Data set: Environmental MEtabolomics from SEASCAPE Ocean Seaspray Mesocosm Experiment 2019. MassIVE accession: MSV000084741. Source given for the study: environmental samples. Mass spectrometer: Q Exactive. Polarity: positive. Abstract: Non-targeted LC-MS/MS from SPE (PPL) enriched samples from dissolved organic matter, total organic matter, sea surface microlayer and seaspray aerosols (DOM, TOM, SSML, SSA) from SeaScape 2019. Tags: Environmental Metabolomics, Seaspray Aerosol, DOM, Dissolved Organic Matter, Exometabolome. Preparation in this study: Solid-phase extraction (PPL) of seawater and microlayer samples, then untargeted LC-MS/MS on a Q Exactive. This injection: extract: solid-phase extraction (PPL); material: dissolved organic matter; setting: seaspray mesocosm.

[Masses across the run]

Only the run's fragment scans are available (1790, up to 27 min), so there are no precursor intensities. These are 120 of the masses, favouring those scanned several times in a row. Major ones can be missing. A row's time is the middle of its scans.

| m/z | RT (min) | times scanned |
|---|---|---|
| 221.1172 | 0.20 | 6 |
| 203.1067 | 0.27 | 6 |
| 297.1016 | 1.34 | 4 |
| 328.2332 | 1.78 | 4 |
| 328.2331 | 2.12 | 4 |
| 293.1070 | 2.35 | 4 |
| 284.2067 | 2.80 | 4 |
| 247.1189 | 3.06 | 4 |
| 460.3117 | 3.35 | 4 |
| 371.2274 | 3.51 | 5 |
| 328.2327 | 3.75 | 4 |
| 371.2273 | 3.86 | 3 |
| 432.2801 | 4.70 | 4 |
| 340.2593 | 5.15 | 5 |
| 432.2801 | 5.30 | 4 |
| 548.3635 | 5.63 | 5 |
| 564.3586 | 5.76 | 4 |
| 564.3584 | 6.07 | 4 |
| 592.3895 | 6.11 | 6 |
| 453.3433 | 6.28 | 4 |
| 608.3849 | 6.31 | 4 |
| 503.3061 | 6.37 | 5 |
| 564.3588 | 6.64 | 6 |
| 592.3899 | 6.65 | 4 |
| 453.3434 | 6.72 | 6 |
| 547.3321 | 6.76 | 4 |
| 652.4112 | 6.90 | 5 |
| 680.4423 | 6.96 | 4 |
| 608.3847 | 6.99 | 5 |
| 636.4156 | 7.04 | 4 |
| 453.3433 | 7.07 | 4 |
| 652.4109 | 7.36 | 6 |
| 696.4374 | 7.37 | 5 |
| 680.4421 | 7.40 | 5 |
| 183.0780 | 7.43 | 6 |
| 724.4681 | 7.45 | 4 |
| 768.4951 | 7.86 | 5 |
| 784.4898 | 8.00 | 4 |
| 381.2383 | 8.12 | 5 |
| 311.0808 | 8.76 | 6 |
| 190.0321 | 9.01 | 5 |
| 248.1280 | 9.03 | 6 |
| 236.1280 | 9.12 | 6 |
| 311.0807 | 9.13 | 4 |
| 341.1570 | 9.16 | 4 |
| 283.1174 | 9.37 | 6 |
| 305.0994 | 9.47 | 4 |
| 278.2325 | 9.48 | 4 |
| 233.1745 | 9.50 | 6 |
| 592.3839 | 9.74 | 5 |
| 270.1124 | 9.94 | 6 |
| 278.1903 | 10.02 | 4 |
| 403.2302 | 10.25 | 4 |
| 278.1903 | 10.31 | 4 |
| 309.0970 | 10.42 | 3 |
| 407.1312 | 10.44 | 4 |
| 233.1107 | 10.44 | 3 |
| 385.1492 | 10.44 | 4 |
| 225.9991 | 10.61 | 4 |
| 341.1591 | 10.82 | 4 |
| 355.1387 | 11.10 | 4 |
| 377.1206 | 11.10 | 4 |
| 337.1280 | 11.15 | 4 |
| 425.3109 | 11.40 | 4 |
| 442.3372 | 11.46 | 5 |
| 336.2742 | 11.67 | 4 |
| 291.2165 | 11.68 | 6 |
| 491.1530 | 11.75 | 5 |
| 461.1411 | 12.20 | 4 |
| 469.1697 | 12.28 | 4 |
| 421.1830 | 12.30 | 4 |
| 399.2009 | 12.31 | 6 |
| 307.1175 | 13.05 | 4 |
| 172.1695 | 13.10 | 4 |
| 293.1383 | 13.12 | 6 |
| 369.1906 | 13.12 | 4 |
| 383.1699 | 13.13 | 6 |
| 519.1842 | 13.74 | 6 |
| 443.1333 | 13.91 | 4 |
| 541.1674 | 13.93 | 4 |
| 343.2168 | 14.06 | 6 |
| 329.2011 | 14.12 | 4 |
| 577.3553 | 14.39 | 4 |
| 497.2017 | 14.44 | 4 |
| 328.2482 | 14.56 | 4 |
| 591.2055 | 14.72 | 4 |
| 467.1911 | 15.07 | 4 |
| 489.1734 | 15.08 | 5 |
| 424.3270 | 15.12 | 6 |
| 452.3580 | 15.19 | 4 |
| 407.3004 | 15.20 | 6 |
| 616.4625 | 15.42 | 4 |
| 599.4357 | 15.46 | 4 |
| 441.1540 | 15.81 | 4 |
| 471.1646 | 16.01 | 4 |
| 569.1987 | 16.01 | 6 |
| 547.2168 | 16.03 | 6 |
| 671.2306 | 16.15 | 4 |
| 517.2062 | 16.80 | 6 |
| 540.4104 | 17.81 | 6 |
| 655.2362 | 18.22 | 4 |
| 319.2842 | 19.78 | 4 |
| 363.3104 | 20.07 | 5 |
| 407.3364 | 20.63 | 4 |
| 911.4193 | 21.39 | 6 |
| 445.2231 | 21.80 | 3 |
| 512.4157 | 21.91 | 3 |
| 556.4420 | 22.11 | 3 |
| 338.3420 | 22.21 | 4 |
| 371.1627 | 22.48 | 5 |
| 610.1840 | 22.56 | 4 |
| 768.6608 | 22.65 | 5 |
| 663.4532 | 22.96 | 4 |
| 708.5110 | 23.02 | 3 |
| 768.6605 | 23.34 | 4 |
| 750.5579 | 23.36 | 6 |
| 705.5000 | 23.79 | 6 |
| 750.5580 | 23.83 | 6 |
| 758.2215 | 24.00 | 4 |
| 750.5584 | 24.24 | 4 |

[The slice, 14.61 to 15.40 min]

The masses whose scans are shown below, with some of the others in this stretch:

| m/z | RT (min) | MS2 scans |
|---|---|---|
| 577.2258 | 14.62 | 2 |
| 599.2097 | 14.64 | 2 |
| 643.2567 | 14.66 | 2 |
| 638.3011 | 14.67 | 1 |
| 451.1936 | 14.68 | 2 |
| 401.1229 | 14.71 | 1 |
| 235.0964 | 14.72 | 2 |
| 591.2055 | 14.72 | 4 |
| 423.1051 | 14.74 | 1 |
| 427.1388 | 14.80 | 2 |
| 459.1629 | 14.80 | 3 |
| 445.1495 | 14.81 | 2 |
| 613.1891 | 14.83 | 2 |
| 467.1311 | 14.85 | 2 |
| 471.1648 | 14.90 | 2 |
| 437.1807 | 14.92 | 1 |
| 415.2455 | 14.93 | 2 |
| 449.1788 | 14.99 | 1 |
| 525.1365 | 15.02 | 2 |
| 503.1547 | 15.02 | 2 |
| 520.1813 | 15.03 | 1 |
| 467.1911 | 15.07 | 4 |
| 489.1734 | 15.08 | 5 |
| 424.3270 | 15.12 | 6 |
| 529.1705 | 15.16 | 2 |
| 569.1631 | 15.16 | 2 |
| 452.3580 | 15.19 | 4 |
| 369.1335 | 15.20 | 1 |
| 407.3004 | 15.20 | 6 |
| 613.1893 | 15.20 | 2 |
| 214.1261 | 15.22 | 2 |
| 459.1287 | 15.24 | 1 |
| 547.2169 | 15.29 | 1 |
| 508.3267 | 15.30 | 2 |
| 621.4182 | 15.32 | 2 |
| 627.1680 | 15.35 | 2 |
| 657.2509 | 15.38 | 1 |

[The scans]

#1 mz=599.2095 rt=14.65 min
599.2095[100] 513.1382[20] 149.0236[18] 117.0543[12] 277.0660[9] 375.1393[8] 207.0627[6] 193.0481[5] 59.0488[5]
C29H36NaO12+; most likely C29H36O12 as [M+Na]+. No structure assigned.

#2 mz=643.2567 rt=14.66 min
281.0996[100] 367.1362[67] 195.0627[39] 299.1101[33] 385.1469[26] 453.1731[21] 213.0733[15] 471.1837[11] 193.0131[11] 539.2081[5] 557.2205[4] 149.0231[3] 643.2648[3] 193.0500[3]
Likely CC(O)CC(=O)OC(C)CC(=O)OC(C)CC(=O)OC(C)CC(=O)OC(C)CC(=O)OC(C)CC(=O)OC(C)CC(=O)O (C28H44O15, [M+Na]+). Class: Carboxylic acids and derivatives.
Assigned peaks:
- m/z 193.0131 C9H5O5+
- m/z 195.0627 C8H12NaO4+
- m/z 213.0733 C8H14NaO5+
- m/z 281.0996 C12H18NaO6+
- m/z 299.1101 C12H20NaO7+
- m/z 367.1362 C16H24NaO8+
- m/z 385.1469 C16H26NaO9+
- m/z 453.1731 C20H30NaO10+
- m/z 471.1837 C20H32NaO11+
- m/z 539.2081 C24H36NaO12+
Ranked candidates for C28H44O15 [M+Na]+:
- CC(O)CC(=O)OC(C)CC(=O)OC(C)CC(=O)OC(C)CC(=O)OC(C)CC(=O)OC(C)CC(=O)OC(C)CC(=O)O 0.80
- not listed 0.20

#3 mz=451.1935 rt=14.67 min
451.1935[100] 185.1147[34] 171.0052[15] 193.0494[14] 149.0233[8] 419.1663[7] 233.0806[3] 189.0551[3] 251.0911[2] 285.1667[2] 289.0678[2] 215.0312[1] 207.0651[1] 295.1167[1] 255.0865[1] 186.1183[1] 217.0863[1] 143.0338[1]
C21H32NaO9+; most likely C21H32O9 as [M+Na]+. No structure assigned.
Assigned peaks:
- m/z 149.0233 C8H5O3+
- m/z 185.1147 C8H18NaO3+
- m/z 189.0551 C11H9O3+
- m/z 193.0494 C10H9O4+
- m/z 207.0651 C11H11O4+
- m/z 215.0312 C10H8NaO4+
- m/z 233.0806 C13H13O4+
- m/z 251.0911 C13H15O5+
- m/z 285.1667 C13H26NaO5+
- m/z 289.0678 C13H14NaO6+
- m/z 419.1663 C20H28NaO8+
- m/z 451.1935 C21H32NaO9+ (precursor)

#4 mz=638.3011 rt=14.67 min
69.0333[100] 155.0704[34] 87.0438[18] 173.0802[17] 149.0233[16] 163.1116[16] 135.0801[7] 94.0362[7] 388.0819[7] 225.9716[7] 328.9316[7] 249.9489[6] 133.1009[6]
Elutes with scan 2, and the two masses fit one molecule, C28H44O15, as [M+Na]+ there and [M+NH4]+ here. Likely CC(O)CC(=O)OC(C)CC(=O)OC(C)CC(=O)OC(C)CC(=O)OC(C)CC(=O)OC(C)CC(=O)OC(C)CC(=O)O (C28H44O15, [M+NH4]+). Class: Carboxylic acids and derivatives.
Assigned peaks:
- m/z 69.0333 C4H5O+
- m/z 87.0438 C4H7O2+
- m/z 133.1009 C10H13+
- m/z 135.0801 C9H11O+
- m/z 149.0233 C8H5O3+
- m/z 155.0704 C8H11O3+
- m/z 163.1116 C11H15O+
- m/z 173.0802 C8H13O4+
Ranked candidates for C28H44O15 [M+NH4]+:
- CC(O)CC(=O)OC(C)CC(=O)OC(C)CC(=O)OC(C)CC(=O)OC(C)CC(=O)OC(C)CC(=O)OC(C)CC(=O)O 0.74
- not listed 0.26

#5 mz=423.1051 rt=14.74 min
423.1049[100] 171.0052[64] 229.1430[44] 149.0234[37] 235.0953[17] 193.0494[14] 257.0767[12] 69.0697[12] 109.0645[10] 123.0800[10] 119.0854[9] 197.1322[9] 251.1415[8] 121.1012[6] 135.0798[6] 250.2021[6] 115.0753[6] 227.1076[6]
Ion formula probably C21H20NaO8+.
Assigned peaks:
- m/z 69.0697 C5H9+
- m/z 109.0645 C7H9O+
- m/z 115.0753 C6H11O2+
- m/z 119.0854 C9H11+
- m/z 121.1012 C9H13+
- m/z 123.0800 C8H11O+
- m/z 135.0798 C9H11O+
- m/z 149.0234 C8H5O3+
- m/z 193.0494 C10H9O4+
- m/z 197.1322 C15H17+
- m/z 235.0953 C13H15O4+
- m/z 423.1049 C21H20NaO8+ (precursor)

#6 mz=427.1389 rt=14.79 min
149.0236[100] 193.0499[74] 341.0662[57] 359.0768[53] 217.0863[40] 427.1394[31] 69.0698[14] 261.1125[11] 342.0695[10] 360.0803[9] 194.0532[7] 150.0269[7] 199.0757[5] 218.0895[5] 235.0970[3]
C23H23O8+; most likely C23H22O8 as [M+H]+. No structure assigned.
Assigned peaks:
- m/z 69.0698 C5H9+
- m/z 149.0236 C8H5O3+
- m/z 193.0499 C10H9O4+
- m/z 199.0757 C13H11O2+
- m/z 217.0863 C13H13O3+
- m/z 261.1125 C15H17O4+
- m/z 427.1394 C23H23O8+ (precursor)

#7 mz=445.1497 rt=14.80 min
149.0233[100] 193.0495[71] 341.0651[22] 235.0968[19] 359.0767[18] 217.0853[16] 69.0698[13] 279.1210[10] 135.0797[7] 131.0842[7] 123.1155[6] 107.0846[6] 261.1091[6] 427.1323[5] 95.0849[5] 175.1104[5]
C23H25O9+; most likely C23H24O9 as [M+H]+. No structure assigned.
Assigned peaks:
- m/z 69.0698 C5H9+
- m/z 95.0849 C7H11+
- m/z 107.0846 C8H11+
- m/z 135.0797 C9H11O+
- m/z 149.0233 C8H5O3+
- m/z 193.0495 C10H9O4+
- m/z 217.0853 C13H13O3+
- m/z 235.0968 C13H15O4+
- m/z 341.0651 C18H13O7+
- m/z 359.0767 C18H15O8+

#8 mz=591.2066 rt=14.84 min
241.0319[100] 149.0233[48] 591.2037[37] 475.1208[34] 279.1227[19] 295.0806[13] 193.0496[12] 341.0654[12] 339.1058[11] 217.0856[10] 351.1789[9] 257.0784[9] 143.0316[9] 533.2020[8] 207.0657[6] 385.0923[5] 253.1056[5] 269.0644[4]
Ion formula C29H35O13+; adduct and structure open. This ion alone may not settle the call.

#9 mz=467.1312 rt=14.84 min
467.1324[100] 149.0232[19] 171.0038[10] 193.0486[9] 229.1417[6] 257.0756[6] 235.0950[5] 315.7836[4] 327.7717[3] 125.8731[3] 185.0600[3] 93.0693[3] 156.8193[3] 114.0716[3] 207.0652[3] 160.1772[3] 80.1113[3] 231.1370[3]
Elutes with scan 7, and together they fit one molecule, C23H24O9, as [M+H]+ there and [M+Na]+ here. So this ion is probably C23H24NaO9+.

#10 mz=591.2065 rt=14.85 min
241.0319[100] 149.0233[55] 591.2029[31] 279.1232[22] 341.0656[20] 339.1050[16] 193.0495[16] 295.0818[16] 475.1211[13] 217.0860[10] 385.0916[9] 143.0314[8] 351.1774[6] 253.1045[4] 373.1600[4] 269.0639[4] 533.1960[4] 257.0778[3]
Ion formula C29H35O13+; adduct and structure open. This ion alone may not settle the call.

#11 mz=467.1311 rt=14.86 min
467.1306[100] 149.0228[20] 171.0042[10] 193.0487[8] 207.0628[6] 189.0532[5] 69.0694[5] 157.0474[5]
Appears at about the same time as scan 7, and the two masses fit one molecule, C23H24O9, as [M+H]+ there and [M+Na]+ here. So this ion is probably C23H24NaO9+.
Assigned peaks:
- m/z 69.0694 C5H9+
- m/z 149.0228 C8H5O3+
- m/z 157.0474 C5H10NaO4+
- m/z 193.0487 C10H9O4+
- m/z 207.0628 C9H12NaO4+
- m/z 467.1306 C23H24NaO9+ (precursor)
Ranked candidates for C23H24O9 [M+Na]+:
- COc1c2c(c(OC)c(C3OCC4C(c5ccc6c(c5)OCO6)OCC34)c1OC)OCO2 0.13
- not listed 0.87

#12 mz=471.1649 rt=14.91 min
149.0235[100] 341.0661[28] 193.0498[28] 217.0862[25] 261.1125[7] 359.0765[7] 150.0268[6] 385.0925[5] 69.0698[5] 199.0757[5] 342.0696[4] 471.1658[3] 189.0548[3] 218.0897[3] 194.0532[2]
Ion formula probably C25H27O9+. Possibly formed in the source.
Assigned peaks:
- m/z 69.0698 C5H9+
- m/z 149.0235 C8H5O3+
- m/z 193.0498 C10H9O4+
- m/z 199.0757 C13H11O2+
- m/z 217.0862 C13H13O3+
- m/z 261.1125 C15H17O4+
- m/z 341.0661 C18H13O7+
- m/z 359.0765 C18H15O8+
- m/z 471.1658 C25H27O9+ (precursor)

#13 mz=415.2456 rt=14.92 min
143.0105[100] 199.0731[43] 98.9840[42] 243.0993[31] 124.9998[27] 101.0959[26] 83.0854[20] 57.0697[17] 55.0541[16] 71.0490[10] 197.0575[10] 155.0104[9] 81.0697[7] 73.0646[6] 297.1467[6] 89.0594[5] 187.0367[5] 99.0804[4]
C18H40O8P+; most likely C18H39O8P as [M+H]+. No structure assigned.
Assigned peaks:
- m/z 55.0541 C4H7+
- m/z 57.0697 C4H9+
- m/z 71.0490 C4H7O+
- m/z 73.0646 C4H9O+
- m/z 81.0697 C6H9+
- m/z 83.0854 C6H11+
- m/z 89.0594 C4H9O2+
- m/z 98.9840 H4O4P+
- m/z 99.0804 C6H11O+
- m/z 101.0959 C6H13O+
- m/z 124.9998 C2H6O4P+
- m/z 143.0105 C2H8O5P+
- m/z 155.0104 C3H8O5P+
- m/z 187.0367 C4H12O6P+
- m/z 197.0575 C6H14O5P+
- m/z 199.0731 C6H16O5P+
- m/z 243.0993 C8H20O6P+
- m/z 297.1467 C12H26O6P+

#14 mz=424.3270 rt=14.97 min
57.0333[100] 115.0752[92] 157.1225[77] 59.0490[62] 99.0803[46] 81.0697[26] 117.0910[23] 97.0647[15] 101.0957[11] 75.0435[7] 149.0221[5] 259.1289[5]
Tentatively C=CCOCC(C)OCC(C)OCC(C)OCC(C)OCC(C)OCC(C)O (C21H42O7, [M+NH4]+).
Assigned peaks:
- m/z 57.0333 C3H5O+
- m/z 59.0490 C3H7O+
- m/z 75.0435 C3H7O2+
- m/z 81.0697 C6H9+
- m/z 97.0647 C6H9O+
- m/z 99.0803 C6H11O+
- m/z 101.0957 C6H13O+
- m/z 115.0752 C6H11O2+
- m/z 117.0910 C6H13O2+
- m/z 157.1225 C9H17O2+
Ranked candidates for C21H42O7 [M+NH4]+:
- C=CCOCC(C)OCC(C)OCC(C)OCC(C)OCC(C)OCC(C)O 0.62
- C=CCOC(C)COC(C)COC(C)COC(C)COC(C)COC(C)CO (in silico) 0.03
- not listed 0.35

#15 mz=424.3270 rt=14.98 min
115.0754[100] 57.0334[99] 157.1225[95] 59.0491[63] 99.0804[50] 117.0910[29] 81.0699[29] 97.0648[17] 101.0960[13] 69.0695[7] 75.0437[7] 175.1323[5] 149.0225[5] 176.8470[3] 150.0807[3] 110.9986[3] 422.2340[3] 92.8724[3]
Tentatively C=CCOCC(C)OCC(C)OCC(C)OCC(C)OCC(C)OCC(C)O (C21H42O7, [M+NH4]+). Class: Organooxygen compounds.
Assigned peaks:
- m/z 57.0334 C3H5O+
- m/z 59.0491 C3H7O+
- m/z 69.0695 C5H9+
- m/z 75.0437 C3H7O2+
- m/z 81.0699 C6H9+
- m/z 97.0648 C6H9O+
- m/z 99.0804 C6H11O+
- m/z 101.0960 C6H13O+
- m/z 115.0754 C6H11O2+
- m/z 117.0910 C6H13O2+
- m/z 157.1225 C9H17O2+
- m/z 175.1323 C9H19O3+
Ranked candidates for C21H42O7 [M+NH4]+:
- C=CCOCC(C)OCC(C)OCC(C)OCC(C)OCC(C)OCC(C)O 0.62
- C=CCOC(C)COC(C)COC(C)COC(C)COC(C)COC(C)CO (in silico) 0.03
- not listed 0.35

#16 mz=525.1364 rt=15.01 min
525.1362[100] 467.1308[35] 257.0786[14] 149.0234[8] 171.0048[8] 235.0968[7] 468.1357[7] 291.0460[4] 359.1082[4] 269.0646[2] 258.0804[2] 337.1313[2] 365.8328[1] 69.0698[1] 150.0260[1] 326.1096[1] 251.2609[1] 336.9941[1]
C25H26NaO11+; most likely C25H26O11 as [M+Na]+. No structure assigned.
Assigned peaks:
- m/z 149.0234 C8H5O3+
- m/z 235.0968 C13H15O4+
- m/z 257.0786 C13H14NaO4+
- m/z 269.0646 C12H13O7+
- m/z 467.1308 C23H24NaO9+
- m/z 525.1362 C25H26NaO11+ (precursor)

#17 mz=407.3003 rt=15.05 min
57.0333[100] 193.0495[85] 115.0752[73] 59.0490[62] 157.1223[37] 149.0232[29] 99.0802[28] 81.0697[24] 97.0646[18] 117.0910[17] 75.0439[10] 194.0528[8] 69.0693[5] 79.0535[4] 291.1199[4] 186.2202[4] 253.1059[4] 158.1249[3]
Comes out with scan 14, and together they fit one molecule, C21H42O7, as [M+NH4]+ there and [M+H]+ here. That would make the ion C21H43O7+.
Assigned peaks:
- m/z 57.0333 C3H5O+
- m/z 59.0490 C3H7O+
- m/z 69.0693 C5H9+
- m/z 75.0439 C3H7O2+
- m/z 79.0535 C6H7+
- m/z 81.0697 C6H9+
- m/z 97.0646 C6H9O+
- m/z 99.0802 C6H11O+
- m/z 115.0752 C6H11O2+
- m/z 117.0910 C6H13O2+
- m/z 157.1223 C9H17O2+
Ranked candidates:
- C=CCOCC(C)OCC(C)OCC(C)OCC(C)OCC(C)OCC(C)O as [M+H]+ 0.49
- PPG (7), CC(O)COC(C)COC(C)COC(C)COC(C)COC(C)COC(C)CO as [M+H-H2O]+ 0.04
- not listed 0.47

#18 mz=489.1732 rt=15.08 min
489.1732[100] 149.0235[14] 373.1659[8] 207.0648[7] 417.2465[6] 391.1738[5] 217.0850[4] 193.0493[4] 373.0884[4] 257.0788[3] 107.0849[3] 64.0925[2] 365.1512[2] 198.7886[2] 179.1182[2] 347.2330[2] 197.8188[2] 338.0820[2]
Ion formula probably C23H30NaO10+.
Assigned peaks:
- m/z 107.0849 C8H11+
- m/z 149.0235 C8H5O3+
- m/z 193.0493 C10H9O4+
- m/z 207.0648 C11H11O4+
- m/z 217.0850 C13H13O3+
- m/z 257.0788 C13H14NaO4+
- m/z 373.0884 C17H18NaO8+
- m/z 391.1738 C21H27O7+
- m/z 489.1732 C23H30NaO10+ (precursor)

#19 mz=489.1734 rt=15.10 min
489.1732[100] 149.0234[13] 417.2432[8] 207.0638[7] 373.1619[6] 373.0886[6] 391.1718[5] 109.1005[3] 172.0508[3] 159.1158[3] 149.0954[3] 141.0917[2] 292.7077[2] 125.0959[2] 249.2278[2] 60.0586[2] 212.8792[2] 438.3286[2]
Ion formula probably C23H30NaO10+. A better scan would help confirm this.
Assigned peaks:
- m/z 109.1005 C8H13+
- m/z 125.0959 C8H13O+
- m/z 141.0917 C8H13O2+
- m/z 149.0234 C8H5O3+
- m/z 149.0954 C10H13O+
- m/z 159.1158 C12H15+
- m/z 172.0508 C11H8O2+•
- m/z 373.0886 C17H18NaO8+
- m/z 373.1619 C19H26NaO6+
- m/z 391.1718 C19H28NaO7+
- m/z 489.1732 C23H30NaO10+ (precursor)

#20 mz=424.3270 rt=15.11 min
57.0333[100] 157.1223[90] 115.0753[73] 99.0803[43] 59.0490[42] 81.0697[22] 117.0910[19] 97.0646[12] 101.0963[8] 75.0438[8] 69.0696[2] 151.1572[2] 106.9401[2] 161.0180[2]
Tentatively C=CCOCC(C)OCC(C)OCC(C)OCC(C)OCC(C)OCC(C)O (C21H42O7, [M+NH4]+). Class: Organooxygen compounds.
Assigned peaks:
- m/z 57.0333 C3H5O+
- m/z 59.0490 C3H7O+
- m/z 75.0438 C3H7O2+
- m/z 81.0697 C6H9+
- m/z 97.0646 C6H9O+
- m/z 99.0803 C6H11O+
- m/z 101.0963 C6H13O+
- m/z 115.0753 C6H11O2+
- m/z 117.0910 C6H13O2+
- m/z 157.1223 C9H17O2+
Ranked candidates for C21H42O7 [M+NH4]+:
- C=CCOCC(C)OCC(C)OCC(C)OCC(C)OCC(C)OCC(C)O 0.62
- C=CCOC(C)COC(C)COC(C)COC(C)COC(C)COC(C)CO (in silico) 0.03
- not listed 0.35

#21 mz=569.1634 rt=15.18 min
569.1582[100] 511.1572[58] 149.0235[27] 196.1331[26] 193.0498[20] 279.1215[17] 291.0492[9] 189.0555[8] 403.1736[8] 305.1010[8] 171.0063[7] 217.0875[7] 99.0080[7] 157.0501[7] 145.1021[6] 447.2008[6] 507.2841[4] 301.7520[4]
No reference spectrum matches. No formula scored well. Small ions: 99.0080 C4H3O3+.

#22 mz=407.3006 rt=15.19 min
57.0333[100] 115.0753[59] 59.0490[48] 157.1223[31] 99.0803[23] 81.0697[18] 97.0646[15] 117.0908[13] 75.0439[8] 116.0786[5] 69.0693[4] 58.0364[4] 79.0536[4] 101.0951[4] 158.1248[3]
This mass peaks at the same time as that of scan 14, and the two masses fit one molecule, C21H42O7, as [M+NH4]+ there and [M+H]+ here. Tentatively C=CCOCC(C)OCC(C)OCC(C)OCC(C)OCC(C)OCC(C)O (C21H42O7, [M+H]+).
Assigned peaks:
- m/z 57.0333 C3H5O+
- m/z 59.0490 C3H7O+
- m/z 69.0693 C5H9+
- m/z 75.0439 C3H7O2+
- m/z 81.0697 C6H9+
- m/z 97.0646 C6H9O+
- m/z 99.0803 C6H11O+
- m/z 115.0753 C6H11O2+
- m/z 117.0908 C6H13O2+
- m/z 157.1223 C9H17O2+
Ranked candidates for C21H42O7 [M+H]+:
- C=CCOCC(C)OCC(C)OCC(C)OCC(C)OCC(C)OCC(C)O 0.55
- not listed 0.45

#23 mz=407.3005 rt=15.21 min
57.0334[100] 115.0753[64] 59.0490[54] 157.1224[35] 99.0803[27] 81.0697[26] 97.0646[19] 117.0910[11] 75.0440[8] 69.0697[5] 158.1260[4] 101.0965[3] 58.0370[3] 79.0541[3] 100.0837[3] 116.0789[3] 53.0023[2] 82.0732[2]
This mass peaks at the same time as that of scan 14, and together they fit one molecule, C21H42O7, as [M+NH4]+ there and [M+H]+ here. Tentatively C=CCOCC(C)OCC(C)OCC(C)OCC(C)OCC(C)OCC(C)O (C21H42O7, [M+H]+).
Assigned peaks:
- m/z 57.0334 C3H5O+
- m/z 59.0490 C3H7O+
- m/z 69.0697 C5H9+
- m/z 75.0440 C3H7O2+
- m/z 81.0697 C6H9+
- m/z 97.0646 C6H9O+
- m/z 99.0803 C6H11O+
- m/z 115.0753 C6H11O2+
- m/z 117.0910 C6H13O2+
- m/z 157.1224 C9H17O2+
Ranked candidates for C21H42O7 [M+H]+:
- C=CCOCC(C)OCC(C)OCC(C)OCC(C)OCC(C)OCC(C)O 0.55
- not listed 0.45

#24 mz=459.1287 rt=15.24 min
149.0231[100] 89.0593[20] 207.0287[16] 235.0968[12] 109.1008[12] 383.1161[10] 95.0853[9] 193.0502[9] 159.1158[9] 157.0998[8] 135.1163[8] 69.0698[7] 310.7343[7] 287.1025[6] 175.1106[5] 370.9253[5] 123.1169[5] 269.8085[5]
Ion formula probably C23H23O10+.
Assigned peaks:
- m/z 69.0698 C5H9+
- m/z 89.0593 C4H9O2+
- m/z 95.0853 C7H11+
- m/z 109.1008 C8H13+
- m/z 123.1169 C9H15+
- m/z 135.1163 C10H15+
- m/z 149.0231 C8H5O3+
- m/z 159.1158 C12H15+
- m/z 175.1106 C12H15O+
- m/z 193.0502 C10H9O4+
- m/z 207.0287 C10H7O5+
- m/z 235.0968 C13H15O4+

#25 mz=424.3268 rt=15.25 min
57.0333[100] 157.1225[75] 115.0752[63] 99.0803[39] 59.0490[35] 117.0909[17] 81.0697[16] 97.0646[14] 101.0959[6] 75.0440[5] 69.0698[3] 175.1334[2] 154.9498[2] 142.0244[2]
Tentatively C=CCOCC(C)OCC(C)OCC(C)OCC(C)OCC(C)OCC(C)O (C21H42O7, [M+NH4]+). Class: Organooxygen compounds.
Assigned peaks:
- m/z 57.0333 C3H5O+
- m/z 59.0490 C3H7O+
- m/z 75.0440 C3H7O2+
- m/z 81.0697 C6H9+
- m/z 97.0646 C6H9O+
- m/z 99.0803 C6H11O+
- m/z 101.0959 C6H13O+
- m/z 115.0752 C6H11O2+
- m/z 117.0909 C6H13O2+
- m/z 157.1225 C9H17O2+
Ranked candidates for C21H42O7 [M+NH4]+:
- C=CCOCC(C)OCC(C)OCC(C)OCC(C)OCC(C)OCC(C)O 0.62
- C=CCOC(C)COC(C)COC(C)COC(C)COC(C)COC(C)CO (in silico) 0.03
- not listed 0.35

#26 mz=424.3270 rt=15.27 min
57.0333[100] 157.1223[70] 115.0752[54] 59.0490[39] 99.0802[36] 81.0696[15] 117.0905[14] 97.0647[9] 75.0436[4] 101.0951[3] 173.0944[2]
Tentatively C=CCOCC(C)OCC(C)OCC(C)OCC(C)OCC(C)OCC(C)O (C21H42O7, [M+NH4]+). Class: Organooxygen compounds.
Assigned peaks:
- m/z 57.0333 C3H5O+
- m/z 59.0490 C3H7O+
- m/z 75.0436 C3H7O2+
- m/z 81.0696 C6H9+
- m/z 97.0647 C6H9O+
- m/z 99.0802 C6H11O+
- m/z 115.0752 C6H11O2+
- m/z 117.0905 C6H13O2+
- m/z 157.1223 C9H17O2+
Ranked candidates for C21H42O7 [M+NH4]+:
- C=CCOCC(C)OCC(C)OCC(C)OCC(C)OCC(C)OCC(C)O 0.62
- C=CCOC(C)COC(C)COC(C)COC(C)COC(C)COC(C)CO (in silico) 0.03
- not listed 0.35

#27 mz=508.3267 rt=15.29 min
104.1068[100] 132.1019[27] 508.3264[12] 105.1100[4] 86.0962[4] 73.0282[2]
Likely CCC=CCC=CCC=CCC=CCC=CCC(=O)OCC(O)COC(OCC[N+](C)(C)C)C(=O)[O-] or a close isomer (C28H45NO7, [M+H]+).
Assigned peaks:
- m/z 104.1068 C5H14NO+
- m/z 132.1019 C6H14NO2+
- m/z 508.3264 C28H46NO7+ (precursor)

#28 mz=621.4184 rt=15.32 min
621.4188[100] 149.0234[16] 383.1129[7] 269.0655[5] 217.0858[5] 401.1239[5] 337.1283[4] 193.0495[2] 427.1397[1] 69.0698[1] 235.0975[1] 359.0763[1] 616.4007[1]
[M+Na]+ of C30H62O11; a weak lead is PPG (10), CC(O)COC(C)COC(C)COC(C)COC(C)COC(C)COC(C)COC(C)COC(C)COC(C)CO or something close to it. Class: Organooxygen compounds. This ion alone may not settle the call.
Assigned peaks:
- m/z 69.0698 C5H9+
- m/z 149.0234 C8H5O3+
- m/z 193.0495 C10H9O4+
- m/z 217.0858 C13H13O3+
- m/z 621.4188 C30H62NaO11+ (precursor)

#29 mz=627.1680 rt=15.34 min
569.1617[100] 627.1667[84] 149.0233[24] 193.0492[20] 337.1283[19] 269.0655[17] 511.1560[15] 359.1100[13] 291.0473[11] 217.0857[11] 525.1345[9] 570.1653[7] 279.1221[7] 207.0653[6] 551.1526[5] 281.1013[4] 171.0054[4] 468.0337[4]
C29H32NaO14+; most likely C29H32O14 as [M+Na]+. No structure assigned.
Assigned peaks:
- m/z 149.0233 C8H5O3+
- m/z 193.0492 C10H9O4+
- m/z 207.0653 C11H11O4+
- m/z 217.0857 C13H13O3+
- m/z 269.0655 C12H13O7+
- m/z 279.1221 C15H19O5+
- m/z 281.1013 C14H17O6+
- m/z 291.0473 C12H12NaO7+
- m/z 337.1283 C17H21O7+
- m/z 359.1100 C17H20NaO7+
- m/z 511.1560 C25H28NaO10+
- m/z 525.1345 C25H26NaO11+
- m/z 569.1617 C27H30NaO12+
- m/z 627.1667 C29H32NaO14+ (precursor)

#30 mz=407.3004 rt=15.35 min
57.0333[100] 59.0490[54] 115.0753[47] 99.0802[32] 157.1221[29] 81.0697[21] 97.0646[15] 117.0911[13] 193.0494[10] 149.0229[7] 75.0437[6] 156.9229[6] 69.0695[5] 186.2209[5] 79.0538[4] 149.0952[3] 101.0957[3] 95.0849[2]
This mass peaks at the same time as that of scan 14, and the two masses fit one molecule, C21H42O7, as [M+NH4]+ there and [M+H]+ here. Tentatively C=CCOCC(C)OCC(C)OCC(C)OCC(C)OCC(C)OCC(C)O (C21H42O7, [M+H]+).
Assigned peaks:
- m/z 57.0333 C3H5O+
- m/z 59.0490 C3H7O+
- m/z 69.0695 C5H9+
- m/z 75.0437 C3H7O2+
- m/z 81.0697 C6H9+
- m/z 97.0646 C6H9O+
- m/z 99.0802 C6H11O+
- m/z 115.0753 C6H11O2+
- m/z 117.0911 C6H13O2+
- m/z 157.1221 C9H17O2+
Ranked candidates for C21H42O7 [M+H]+:
- C=CCOCC(C)OCC(C)OCC(C)OCC(C)OCC(C)OCC(C)O 0.55
- not listed 0.45

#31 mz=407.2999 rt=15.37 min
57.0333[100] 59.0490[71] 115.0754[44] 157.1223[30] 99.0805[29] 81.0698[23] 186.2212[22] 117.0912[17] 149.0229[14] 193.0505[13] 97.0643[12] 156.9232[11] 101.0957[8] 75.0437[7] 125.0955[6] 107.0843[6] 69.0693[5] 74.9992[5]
This mass peaks at the same time as that of scan 14, and together they fit one molecule, C21H42O7, as [M+NH4]+ there and [M+H]+ here. Tentatively C=CCOCC(C)OCC(C)OCC(C)OCC(C)OCC(C)OCC(C)O (C21H42O7, [M+H]+).
Assigned peaks:
- m/z 57.0333 C3H5O+
- m/z 59.0490 C3H7O+
- m/z 69.0693 C5H9+
- m/z 75.0437 C3H7O2+
- m/z 81.0698 C6H9+
- m/z 97.0643 C6H9O+
- m/z 99.0805 C6H11O+
- m/z 101.0957 C6H13O+
- m/z 115.0754 C6H11O2+
- m/z 117.0912 C6H13O2+
- m/z 125.0955 C8H13O+
- m/z 157.1223 C9H17O2+
Ranked candidates for C21H42O7 [M+H]+:
- C=CCOCC(C)OCC(C)OCC(C)OCC(C)OCC(C)OCC(C)O 0.53
- not listed 0.47

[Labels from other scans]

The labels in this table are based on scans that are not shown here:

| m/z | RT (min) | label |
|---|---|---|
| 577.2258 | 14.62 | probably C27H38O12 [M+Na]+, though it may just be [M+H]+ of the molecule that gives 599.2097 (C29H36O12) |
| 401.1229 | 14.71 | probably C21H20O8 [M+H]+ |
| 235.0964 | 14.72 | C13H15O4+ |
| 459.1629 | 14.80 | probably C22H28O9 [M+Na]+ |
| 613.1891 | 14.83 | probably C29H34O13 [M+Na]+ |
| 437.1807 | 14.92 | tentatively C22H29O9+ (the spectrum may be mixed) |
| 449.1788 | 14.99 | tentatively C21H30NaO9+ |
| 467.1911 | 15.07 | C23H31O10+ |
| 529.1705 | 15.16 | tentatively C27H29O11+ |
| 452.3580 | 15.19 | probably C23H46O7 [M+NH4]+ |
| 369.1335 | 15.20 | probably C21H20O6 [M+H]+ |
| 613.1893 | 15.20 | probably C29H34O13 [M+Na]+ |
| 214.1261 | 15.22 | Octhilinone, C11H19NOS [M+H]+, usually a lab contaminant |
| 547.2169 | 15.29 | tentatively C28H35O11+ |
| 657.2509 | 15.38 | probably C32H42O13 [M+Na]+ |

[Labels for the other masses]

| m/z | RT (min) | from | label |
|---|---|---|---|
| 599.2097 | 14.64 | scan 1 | probably C29H36O12 [M+Na]+ |
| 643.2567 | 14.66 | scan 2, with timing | probably [M+Na]+ of the molecule that gives 638.3011 (C28H44O15), usually a lab contaminant |
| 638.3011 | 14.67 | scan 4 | likely CC(O)CC(=O)OC(C)CC(=O)OC(C)CC(=O)OC(C)CC(=O)OC(C)CC(=O)OC(C)CC(=O)OC(C)CC(=O)O, C28H44O15 [M+NH4]+, usually a lab contaminant |
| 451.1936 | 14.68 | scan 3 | probably C21H32O9 [M+Na]+ |
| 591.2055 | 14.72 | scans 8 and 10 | probably C29H35O13+ |
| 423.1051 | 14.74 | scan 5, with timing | probably [M+Na]+ of the molecule that gives 401.1229 (C21H20O8) |
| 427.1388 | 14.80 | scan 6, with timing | probably [M+H-H2O]+ of the molecule that gives 445.1495 (C23H24O9) |
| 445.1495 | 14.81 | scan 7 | probably C23H24O9 [M+H]+ |
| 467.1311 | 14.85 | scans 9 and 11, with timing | probably [M+Na]+ of the molecule that gives 445.1495 (C23H24O9) |
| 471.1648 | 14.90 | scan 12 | tentatively C25H27O9+ |
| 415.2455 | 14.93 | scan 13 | probably C18H39O8P [M+H]+ |
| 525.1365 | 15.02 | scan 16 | probably C25H26O11 [M+Na]+ |
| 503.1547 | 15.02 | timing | probably [M+H]+ of the molecule that gives 525.1365 (C25H26O11) |
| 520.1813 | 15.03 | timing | probably [M+NH4]+ of the molecule that gives 525.1365 (C25H26O11) |
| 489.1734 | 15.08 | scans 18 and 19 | tentatively C23H30NaO10+ |
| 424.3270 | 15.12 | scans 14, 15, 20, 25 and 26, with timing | probably [M+NH4]+ of the molecule that gives 407.3004 (tentatively C=CCOCC(C)OCC(C)OCC(C)OCC(C)OCC(C)OCC(C)O), usually a lab contaminant |
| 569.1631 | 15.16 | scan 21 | no label |
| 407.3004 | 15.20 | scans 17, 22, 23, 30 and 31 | tentatively C=CCOCC(C)OCC(C)OCC(C)OCC(C)OCC(C)OCC(C)O, C21H42O7 [M+H]+, usually a lab contaminant |
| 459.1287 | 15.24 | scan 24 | tentatively C23H23O10+ |
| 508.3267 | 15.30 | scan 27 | likely CCC=CCC=CCC=CCC=CCC=CCC(=O)OCC(O)COC(OCC[N+](C)(C)C)C(=O)[O-] or an isomer, C28H45NO7 [M+H]+ |
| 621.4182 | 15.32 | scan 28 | tentatively PPG (10) or an isomer, C30H62O11 [M+Na]+, usually a lab contaminant |
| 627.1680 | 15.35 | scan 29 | probably C29H32O14 [M+Na]+ |

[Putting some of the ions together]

- At 14.67 min, 2 masses probably come from one molecule, likely CC(O)CC(=O)OC(C)CC(=O)OC(C)CC(=O)OC(C)CC(=O)OC(C)CC(=O)OC(C)CC(=O)OC(C)CC(=O)O (C28H44O15), usually a lab contaminant: 638.3011 [M+NH4]+ and 643.2567 [M+Na]+.
- At 14.71 min, 2 masses probably come from one molecule, C21H20O8: 401.1229 [M+H]+ and 423.1051 [M+Na]+.
- At 14.81 min, 3 masses probably come from one molecule, C23H24O9: 445.1495 [M+H]+, 467.1311 [M+Na]+ and 427.1388 [M+H-H2O]+.
- At 15.02 min, 3 masses probably come from one molecule, C25H26O11: 525.1365 [M+Na]+, 503.1547 [M+H]+ and 520.1813 [M+NH4]+.
- At 15.20 min, 2 masses probably come from one molecule, tentatively C=CCOCC(C)OCC(C)OCC(C)OCC(C)OCC(C)OCC(C)O (C21H42O7), usually a lab contaminant: 407.3004 [M+H]+ and 424.3270 [M+NH4]+.